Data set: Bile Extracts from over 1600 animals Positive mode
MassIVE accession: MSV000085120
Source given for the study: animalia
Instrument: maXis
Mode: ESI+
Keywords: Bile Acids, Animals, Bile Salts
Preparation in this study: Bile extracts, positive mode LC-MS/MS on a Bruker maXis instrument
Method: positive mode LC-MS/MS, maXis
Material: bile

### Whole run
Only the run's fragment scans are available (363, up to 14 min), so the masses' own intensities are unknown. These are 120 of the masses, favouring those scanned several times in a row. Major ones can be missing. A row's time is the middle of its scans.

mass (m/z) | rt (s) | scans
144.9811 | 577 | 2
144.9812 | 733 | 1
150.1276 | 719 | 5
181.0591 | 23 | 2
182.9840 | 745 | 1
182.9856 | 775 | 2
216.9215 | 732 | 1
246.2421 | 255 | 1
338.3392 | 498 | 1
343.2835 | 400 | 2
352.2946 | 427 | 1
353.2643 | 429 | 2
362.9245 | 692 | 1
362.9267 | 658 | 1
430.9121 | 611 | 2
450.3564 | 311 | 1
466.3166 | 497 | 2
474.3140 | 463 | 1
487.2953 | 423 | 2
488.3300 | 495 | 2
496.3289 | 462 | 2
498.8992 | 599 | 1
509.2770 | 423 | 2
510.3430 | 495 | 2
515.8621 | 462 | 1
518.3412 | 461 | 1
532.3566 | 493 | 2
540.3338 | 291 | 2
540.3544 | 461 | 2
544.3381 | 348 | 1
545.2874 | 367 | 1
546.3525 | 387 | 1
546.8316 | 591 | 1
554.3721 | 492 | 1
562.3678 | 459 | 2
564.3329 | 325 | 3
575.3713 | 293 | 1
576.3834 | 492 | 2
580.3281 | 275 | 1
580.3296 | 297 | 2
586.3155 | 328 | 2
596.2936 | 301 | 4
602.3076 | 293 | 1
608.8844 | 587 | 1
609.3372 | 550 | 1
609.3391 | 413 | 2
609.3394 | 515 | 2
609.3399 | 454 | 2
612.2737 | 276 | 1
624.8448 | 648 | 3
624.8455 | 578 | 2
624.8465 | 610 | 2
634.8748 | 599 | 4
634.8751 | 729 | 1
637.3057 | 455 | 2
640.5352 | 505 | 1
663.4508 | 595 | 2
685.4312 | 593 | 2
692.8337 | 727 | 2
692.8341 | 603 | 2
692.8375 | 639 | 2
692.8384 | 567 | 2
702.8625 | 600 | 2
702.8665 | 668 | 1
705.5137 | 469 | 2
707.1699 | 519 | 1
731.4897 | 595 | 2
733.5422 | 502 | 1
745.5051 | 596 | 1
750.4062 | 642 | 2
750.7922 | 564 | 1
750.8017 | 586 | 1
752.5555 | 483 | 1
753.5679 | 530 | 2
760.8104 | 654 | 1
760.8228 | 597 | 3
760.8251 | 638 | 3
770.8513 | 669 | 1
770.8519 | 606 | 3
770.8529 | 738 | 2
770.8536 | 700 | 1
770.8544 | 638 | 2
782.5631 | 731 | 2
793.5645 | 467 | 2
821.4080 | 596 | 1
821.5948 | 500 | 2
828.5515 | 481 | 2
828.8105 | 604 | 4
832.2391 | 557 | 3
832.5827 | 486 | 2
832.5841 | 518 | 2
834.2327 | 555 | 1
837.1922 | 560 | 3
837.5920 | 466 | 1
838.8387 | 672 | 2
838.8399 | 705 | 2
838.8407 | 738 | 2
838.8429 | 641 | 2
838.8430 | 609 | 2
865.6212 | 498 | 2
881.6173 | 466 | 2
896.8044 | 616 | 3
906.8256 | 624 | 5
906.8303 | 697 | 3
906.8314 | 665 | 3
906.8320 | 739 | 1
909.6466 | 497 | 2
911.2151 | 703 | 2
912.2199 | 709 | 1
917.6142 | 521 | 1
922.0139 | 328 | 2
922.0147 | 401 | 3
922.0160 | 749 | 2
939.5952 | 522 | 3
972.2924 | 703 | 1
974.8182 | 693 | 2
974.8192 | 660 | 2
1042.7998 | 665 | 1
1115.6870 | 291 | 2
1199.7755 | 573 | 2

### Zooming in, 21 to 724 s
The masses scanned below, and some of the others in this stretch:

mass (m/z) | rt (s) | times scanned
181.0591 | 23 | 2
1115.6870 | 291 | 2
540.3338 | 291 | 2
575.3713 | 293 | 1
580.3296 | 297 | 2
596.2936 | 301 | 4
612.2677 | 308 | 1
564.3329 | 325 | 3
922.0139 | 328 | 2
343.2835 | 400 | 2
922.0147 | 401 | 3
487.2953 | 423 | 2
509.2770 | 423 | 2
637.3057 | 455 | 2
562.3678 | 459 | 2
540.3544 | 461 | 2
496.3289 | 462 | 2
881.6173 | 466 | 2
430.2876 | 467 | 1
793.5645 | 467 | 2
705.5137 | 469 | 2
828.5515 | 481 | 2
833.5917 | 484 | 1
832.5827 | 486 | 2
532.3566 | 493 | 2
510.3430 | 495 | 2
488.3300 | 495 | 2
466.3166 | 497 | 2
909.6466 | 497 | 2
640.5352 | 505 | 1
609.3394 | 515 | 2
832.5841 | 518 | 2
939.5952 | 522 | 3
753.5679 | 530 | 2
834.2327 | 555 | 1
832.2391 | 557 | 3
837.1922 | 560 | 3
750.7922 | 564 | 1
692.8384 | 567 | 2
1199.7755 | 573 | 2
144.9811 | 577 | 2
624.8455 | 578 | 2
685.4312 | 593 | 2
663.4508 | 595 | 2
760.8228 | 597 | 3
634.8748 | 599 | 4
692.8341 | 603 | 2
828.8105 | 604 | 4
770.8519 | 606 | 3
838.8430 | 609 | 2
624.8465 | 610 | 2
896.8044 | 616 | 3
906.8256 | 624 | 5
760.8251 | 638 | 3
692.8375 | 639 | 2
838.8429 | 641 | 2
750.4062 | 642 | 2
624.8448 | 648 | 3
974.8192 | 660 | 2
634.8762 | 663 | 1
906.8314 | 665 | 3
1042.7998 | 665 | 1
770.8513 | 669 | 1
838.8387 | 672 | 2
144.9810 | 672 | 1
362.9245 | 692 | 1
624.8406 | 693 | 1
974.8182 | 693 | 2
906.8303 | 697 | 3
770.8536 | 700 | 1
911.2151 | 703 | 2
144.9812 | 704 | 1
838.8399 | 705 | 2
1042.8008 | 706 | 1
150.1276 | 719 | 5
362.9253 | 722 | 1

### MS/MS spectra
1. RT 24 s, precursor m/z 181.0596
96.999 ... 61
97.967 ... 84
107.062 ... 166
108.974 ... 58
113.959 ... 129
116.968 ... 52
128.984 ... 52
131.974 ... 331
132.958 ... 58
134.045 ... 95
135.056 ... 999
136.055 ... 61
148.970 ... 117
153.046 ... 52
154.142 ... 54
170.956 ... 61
Ion C8H9N2O3+, likely [M+H]+ of C8H8N2O3; structure open. (p = 0.93).
Peaks:
  107.062 C6H7N2+
  135.056 C7H7N2O+
Chance of each structure for C8H8N2O3 [M+H]+:
  Nicotinuric acid, O=C(O)CNC(=O)c1cccnc1 0.34
  other 0.66

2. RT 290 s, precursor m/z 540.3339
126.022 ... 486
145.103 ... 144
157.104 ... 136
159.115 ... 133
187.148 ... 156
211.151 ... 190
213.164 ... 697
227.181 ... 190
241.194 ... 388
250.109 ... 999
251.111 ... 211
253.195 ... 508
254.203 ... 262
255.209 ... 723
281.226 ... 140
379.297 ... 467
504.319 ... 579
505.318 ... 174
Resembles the [M+H-H2O]+ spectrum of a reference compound (CC(CCC(=O)NCCS(=O)(=O)O)C1C(O)CC2C3C(O)CC4CC(O)CCC4(C)C3CCC21C, m/z 498.2884); the precursor differs by +C3H6. Ion formula C29H50NO6S+. The formula is firmer than the structure.
Peaks:
  126.022 C2H8NO3S+
  157.104 C9H17S+
  187.148 C14H19+
  211.151 C13H23S+
  213.164 C16H21+
  241.194 C18H25+
  253.195 C19H25+
  255.209 C19H27+
  281.226 C21H29+
  379.297 C27H39O+

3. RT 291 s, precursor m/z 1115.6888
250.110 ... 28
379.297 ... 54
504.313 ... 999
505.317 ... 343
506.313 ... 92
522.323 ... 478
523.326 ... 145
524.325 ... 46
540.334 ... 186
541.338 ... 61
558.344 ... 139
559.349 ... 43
The ion is C58H103N2O14S2+. (p = 0.93)

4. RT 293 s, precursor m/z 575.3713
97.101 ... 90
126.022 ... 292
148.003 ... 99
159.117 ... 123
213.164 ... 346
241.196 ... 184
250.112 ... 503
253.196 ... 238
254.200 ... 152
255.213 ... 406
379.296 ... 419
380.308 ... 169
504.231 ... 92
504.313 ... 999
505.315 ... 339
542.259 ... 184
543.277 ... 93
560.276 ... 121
[M+NH4]+ of C29H51NO7S; a weak lead is CC(CCCC(C)C1CCC2C3C(O)CC4CC(O)CCC4(C)C3CC(O)C12C)C(=O)NCCS(=O)(=O)O or something close to it. (p = 0.52).
Peaks:
  97.101 C7H13+
  126.022 C2H8NO3S+
  159.117 C12H15+
  213.164 C16H21+
  250.112 C10H20NO4S+
  255.213 C16H31S+
  504.313 C29H46NO4S+
Chance of each structure for C29H51NO7S [M+NH4]+:
  CC(CCCC(C)C1CCC2C3C(O)CC4CC(O)CCC4(C)C3CC(O)C12C)C(=O)NCCS(=O)(=O)O 0.15
  CC(CCCC(C)C1C(O)CC2C3C(O)CC4CC(O)CCC4(C)C3CCC21C)C(=O)NCCS(=O)(=O)O (in silico) 0.05
  other 0.80

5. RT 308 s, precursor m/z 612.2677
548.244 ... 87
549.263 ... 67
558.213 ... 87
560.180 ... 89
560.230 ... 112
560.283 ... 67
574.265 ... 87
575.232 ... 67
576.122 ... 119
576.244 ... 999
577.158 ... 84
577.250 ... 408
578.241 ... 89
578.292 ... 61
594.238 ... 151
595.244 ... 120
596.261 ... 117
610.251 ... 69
Precursor loses NH3 to 595.244, 2 H2O to 576.244.

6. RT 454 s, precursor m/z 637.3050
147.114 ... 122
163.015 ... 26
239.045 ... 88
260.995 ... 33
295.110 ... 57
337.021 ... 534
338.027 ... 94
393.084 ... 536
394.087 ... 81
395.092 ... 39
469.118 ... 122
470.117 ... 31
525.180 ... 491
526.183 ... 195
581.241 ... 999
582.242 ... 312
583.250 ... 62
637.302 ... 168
Best ion formula, uncertain: C33H51O8P2+. (p = 0.58).
Peaks:
  393.084 C15H23O8P2+
  469.118 C21H27O8P2+
  525.180 C25H35O8P2+
  581.241 C29H43O8P2+
  637.302 C33H51O8P2+ (precursor)
Chance of each structure for C33H50O8P2 [M+H]+:
  CC(C)(C)c1ccc(OP2(=O)OCC3(CO2)COP(=O)(Oc2ccc(C(C)(C)C)cc2C(C)(C)C)OC3)c(C(C)(C)C)c1 0.47
  other 0.53

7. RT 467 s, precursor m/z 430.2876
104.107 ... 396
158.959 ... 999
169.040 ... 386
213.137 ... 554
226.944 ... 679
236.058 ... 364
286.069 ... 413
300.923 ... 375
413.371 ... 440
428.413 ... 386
Best ion formula, uncertain: C24H41NNaO4+. Another ion of the same compound would help confirm this. Some main peaks are unassigned, so the spectrum may be mixed.

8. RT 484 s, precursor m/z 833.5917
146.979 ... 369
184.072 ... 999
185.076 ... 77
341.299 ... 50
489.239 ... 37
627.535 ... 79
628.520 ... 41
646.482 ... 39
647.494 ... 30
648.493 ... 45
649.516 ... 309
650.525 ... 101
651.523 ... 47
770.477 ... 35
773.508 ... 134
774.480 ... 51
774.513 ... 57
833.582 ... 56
Likely the lipid PC 40:7 (C48H82NO8P, [M+H]+). The selected precursor is its M+1 isotope peak. (p = 0.77)

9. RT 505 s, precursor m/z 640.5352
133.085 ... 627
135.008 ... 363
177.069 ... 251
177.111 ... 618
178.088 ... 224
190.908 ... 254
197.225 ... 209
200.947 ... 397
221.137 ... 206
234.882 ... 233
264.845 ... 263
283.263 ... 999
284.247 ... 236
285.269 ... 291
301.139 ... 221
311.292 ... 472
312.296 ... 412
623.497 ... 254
[M+NH4]+ of C34H70O9; a weak lead is CCCCCCCCCCCCCCCCCCOCCOCCOCCOCCOCCOCCOCCOCCO or something close to it. (p = 0.57).
Peaks:
  197.225 C14H29+
  283.263 C18H35O2+
  311.292 C20H39O2+

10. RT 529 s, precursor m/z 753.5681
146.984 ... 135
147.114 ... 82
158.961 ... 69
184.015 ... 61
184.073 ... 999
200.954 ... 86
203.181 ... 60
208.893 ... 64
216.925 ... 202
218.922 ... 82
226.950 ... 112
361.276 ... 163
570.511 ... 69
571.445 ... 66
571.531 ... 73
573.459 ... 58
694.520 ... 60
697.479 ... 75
Best ion formula, uncertain: C43H79NO7P+. The selected precursor is its M+1 isotope peak. (p = 0.59)

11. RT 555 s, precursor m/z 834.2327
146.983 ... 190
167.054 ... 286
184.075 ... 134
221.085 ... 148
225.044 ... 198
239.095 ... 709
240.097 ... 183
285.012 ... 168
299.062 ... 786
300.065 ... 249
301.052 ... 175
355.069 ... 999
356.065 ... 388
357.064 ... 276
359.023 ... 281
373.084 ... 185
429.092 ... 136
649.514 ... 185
Reads as siloxane background ion. (p = 0.95)

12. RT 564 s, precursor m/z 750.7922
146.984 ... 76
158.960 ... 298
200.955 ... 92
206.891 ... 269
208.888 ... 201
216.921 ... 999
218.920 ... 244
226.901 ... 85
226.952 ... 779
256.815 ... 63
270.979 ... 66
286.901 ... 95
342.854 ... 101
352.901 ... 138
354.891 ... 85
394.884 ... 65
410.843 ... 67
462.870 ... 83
Probably not a sample metabolite as such: salt cluster ion, C9H9O18Cl2Na12+. (p = 0.58)

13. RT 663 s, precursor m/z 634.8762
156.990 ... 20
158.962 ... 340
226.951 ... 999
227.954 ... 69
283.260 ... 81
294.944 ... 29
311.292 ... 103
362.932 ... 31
Reads as salt cluster ion. (p = 0.80)

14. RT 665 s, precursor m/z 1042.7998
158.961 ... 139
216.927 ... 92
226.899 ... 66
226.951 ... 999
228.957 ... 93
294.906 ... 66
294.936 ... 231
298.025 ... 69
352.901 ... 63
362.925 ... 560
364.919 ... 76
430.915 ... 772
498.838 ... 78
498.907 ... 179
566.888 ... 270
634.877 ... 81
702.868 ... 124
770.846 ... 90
Reads as salt cluster ion. (p = 0.95)

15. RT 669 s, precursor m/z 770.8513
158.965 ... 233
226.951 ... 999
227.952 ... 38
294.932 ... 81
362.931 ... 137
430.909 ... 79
Reads as salt cluster ion. (p = 0.90)

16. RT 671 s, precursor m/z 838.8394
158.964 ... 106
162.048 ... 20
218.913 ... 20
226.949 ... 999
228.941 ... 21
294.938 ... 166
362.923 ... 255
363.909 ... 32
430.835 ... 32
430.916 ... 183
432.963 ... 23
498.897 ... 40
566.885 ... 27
Reads as salt cluster ion. (p = 0.89)

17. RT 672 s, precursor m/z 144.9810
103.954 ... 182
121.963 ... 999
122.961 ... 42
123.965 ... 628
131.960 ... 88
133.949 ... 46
Reads as inorganic or metal-containing ion. (p = 0.80)

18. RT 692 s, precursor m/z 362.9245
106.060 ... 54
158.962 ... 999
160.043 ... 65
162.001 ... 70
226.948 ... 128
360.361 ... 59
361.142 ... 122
Reads as salt cluster ion. (p = 0.96)

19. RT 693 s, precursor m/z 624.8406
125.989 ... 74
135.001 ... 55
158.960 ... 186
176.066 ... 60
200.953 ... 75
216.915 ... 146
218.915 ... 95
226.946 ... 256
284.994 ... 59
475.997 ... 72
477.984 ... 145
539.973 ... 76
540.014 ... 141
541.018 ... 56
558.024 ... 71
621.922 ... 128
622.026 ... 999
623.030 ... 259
Reads as inorganic or metal-containing ion. This scan alone may not settle the call. (p = 0.78)

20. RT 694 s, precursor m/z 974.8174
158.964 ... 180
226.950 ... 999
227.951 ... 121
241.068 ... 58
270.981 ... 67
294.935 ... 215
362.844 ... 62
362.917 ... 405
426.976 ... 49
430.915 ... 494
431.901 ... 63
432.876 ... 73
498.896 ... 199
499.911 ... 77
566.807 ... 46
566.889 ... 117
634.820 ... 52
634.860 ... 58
Reads as salt cluster ion. (p = 0.67)

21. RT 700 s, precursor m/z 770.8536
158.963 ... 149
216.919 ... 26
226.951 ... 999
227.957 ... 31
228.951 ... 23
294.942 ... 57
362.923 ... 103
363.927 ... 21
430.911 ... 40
Reads as salt cluster ion. (p = 0.90)

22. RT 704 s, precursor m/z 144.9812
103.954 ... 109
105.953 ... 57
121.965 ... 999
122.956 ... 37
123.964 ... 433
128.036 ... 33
Reads as inorganic or metal-containing ion. (p = 0.80)

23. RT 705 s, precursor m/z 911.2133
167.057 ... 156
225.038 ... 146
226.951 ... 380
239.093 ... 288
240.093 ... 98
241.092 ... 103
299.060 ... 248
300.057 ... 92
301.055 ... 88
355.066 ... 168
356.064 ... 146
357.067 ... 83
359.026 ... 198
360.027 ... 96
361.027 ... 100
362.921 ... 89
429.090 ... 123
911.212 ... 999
Reads as siloxane background ion. This scan alone may not settle the call. (p = 0.93)

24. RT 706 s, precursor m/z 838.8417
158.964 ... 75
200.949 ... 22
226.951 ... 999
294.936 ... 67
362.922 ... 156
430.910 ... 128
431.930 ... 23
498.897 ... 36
Reads as salt cluster ion. (p = 0.89)

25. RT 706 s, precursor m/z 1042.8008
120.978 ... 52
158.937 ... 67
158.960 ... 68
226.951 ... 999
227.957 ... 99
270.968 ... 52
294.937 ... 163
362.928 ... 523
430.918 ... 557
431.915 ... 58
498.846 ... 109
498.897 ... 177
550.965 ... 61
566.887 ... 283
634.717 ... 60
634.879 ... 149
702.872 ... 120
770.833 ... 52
Reads as salt cluster ion. (p = 0.95)

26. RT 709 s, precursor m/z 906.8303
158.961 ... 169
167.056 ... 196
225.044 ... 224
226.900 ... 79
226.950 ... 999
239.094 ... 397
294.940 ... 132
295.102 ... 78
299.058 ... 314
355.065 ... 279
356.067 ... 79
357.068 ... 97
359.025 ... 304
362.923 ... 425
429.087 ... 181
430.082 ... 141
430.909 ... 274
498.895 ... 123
Reads as salt cluster ion. This scan alone may not settle the call. (p = 0.88)

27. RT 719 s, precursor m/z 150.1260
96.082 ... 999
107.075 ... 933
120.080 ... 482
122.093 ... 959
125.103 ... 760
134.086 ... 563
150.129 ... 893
The ion is C10H16N+. This scan alone may not settle the call. Some main peaks are unassigned, so the spectrum may be mixed.

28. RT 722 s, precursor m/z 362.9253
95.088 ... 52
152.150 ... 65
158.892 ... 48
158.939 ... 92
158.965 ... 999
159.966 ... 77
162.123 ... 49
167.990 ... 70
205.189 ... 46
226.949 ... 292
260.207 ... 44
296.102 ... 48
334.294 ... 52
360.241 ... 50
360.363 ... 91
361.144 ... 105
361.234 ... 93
Reads as salt cluster ion. (p = 0.96)

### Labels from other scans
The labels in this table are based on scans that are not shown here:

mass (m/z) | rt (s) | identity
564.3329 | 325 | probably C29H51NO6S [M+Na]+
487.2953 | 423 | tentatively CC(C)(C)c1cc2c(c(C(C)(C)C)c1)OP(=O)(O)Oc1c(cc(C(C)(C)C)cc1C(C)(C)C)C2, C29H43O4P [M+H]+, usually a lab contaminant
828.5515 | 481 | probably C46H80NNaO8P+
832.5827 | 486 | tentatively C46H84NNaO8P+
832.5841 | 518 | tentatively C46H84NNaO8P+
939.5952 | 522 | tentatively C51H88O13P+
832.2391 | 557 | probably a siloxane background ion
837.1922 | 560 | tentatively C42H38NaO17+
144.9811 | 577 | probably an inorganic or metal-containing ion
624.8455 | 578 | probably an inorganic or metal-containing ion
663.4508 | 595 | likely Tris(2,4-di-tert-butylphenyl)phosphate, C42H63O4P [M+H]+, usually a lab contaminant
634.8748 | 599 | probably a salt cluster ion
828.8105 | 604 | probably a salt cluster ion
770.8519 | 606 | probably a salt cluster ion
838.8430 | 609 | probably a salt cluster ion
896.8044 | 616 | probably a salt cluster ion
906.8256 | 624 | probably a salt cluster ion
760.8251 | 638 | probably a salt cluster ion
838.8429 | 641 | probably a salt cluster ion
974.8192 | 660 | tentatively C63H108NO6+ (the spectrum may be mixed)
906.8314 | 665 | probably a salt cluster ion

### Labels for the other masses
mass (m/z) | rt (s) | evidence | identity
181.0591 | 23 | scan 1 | probably C8H8N2O3 [M+H]+
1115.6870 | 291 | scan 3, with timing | probably [2M+H]+ of the molecule that gives 575.3713 (C29H51NO7S)
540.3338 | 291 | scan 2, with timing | probably [M+H-H2O]+ of the molecule that gives 575.3713 (C29H51NO7S)
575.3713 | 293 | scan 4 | tentatively CC(CCCC(C)C1CCC2C3C(O)CC4CC(O)CCC4(C)C3CC(O)C12C)C(=O)NCCS(=O)(=O)O or an isomer, C29H51NO7S [M+NH4]+
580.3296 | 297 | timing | probably [M+Na]+ of the molecule that gives 575.3713 (C29H51NO7S)
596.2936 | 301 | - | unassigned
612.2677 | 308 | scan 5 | unassigned
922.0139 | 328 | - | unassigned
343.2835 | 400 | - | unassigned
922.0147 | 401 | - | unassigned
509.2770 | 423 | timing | probably [M+Na]+ of the molecule that gives 487.2953 (C29H43O4P), usually a lab contaminant
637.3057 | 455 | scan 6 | tentatively C33H51O8P2+
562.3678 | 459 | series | probably an ethoxylated polymer, in a series 44.026 Da apart in neutral mass
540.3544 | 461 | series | probably an ethoxylated polymer, in a series 44.026 Da apart in neutral mass
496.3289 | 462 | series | probably an ethoxylated polymer, in a series 44.026 Da apart in neutral mass
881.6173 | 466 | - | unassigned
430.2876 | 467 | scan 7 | tentatively C24H41NNaO4+ (the spectrum may be mixed), in a PEG-type series, so probably a contaminant
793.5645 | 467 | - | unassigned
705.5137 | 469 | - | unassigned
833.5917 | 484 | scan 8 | perhaps an isotope peak of C48H83NO8P+
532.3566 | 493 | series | probably an ethoxylated polymer, in a series 44.026 Da apart in neutral mass
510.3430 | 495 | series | probably an ethoxylated polymer, in a series 44.026 Da apart in neutral mass
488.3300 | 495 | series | probably an ethoxylated polymer, in a series 44.026 Da apart in neutral mass
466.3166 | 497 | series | probably an ethoxylated polymer, in a series 44.026 Da apart in neutral mass
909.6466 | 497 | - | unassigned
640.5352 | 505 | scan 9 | tentatively CCCCCCCCCCCCCCCCCCOCCOCCOCCOCCOCCOCCOCCOCCO or an isomer, C34H70O9 [M+NH4]+, usually a lab contaminant
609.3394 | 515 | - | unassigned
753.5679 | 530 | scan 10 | perhaps an isotope peak of C43H79NO7P+
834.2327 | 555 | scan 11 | probably a siloxane background ion
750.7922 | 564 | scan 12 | probably a salt cluster ion
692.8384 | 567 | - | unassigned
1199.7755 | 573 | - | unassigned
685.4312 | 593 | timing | probably [M+Na]+ of the molecule that gives 663.4508 (likely Tris(2,4-di-tert-butylphenyl)phosphate), usually a lab contaminant
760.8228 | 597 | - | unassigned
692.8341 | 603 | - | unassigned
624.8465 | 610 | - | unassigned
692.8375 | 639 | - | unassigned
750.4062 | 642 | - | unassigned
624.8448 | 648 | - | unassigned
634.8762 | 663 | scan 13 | probably a salt cluster ion
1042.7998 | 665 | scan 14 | probably a salt cluster ion
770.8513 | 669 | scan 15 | probably a salt cluster ion
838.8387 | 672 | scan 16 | probably a salt cluster ion
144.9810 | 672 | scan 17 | probably an inorganic or metal-containing ion
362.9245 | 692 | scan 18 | probably a salt cluster ion
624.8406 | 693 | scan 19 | probably an inorganic or metal-containing ion
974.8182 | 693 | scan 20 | probably a salt cluster ion
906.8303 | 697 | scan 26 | probably a salt cluster ion
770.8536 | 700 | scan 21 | probably a salt cluster ion
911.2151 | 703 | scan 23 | probably a siloxane background ion
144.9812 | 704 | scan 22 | probably an inorganic or metal-containing ion
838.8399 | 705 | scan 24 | probably a salt cluster ion
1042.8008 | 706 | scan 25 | probably a salt cluster ion
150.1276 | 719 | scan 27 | probably C10H16N+ (the spectrum may be mixed)
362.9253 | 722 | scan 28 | probably a salt cluster ion

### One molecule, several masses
- At 293 s, 4 masses probably come from one molecule, tentatively CC(CCCC(C)C1CCC2C3C(O)CC4CC(O)CCC4(C)C3CC(O)C12C)C(=O)NCCS(=O)(=O)O or an isomer (C29H51NO7S): 575.3713 [M+NH4]+, 580.3296 [M+Na]+, 540.3338 [M+H-H2O]+ and 1115.6870 [2M+H]+.
- At 423 s, 2 masses probably come from one molecule, tentatively CC(C)(C)c1cc2c(c(C(C)(C)C)c1)OP(=O)(O)Oc1c(cc(C(C)(C)C)cc1C(C)(C)C)C2 (C29H43O4P), usually a lab contaminant: 487.2953 [M+H]+ and 509.2770 [M+Na]+.
- At 595 s, 2 masses probably come from one molecule, likely Tris(2,4-di-tert-butylphenyl)phosphate (C42H63O4P), usually a lab contaminant: 663.4508 [M+H]+ and 685.4312 [M+Na]+.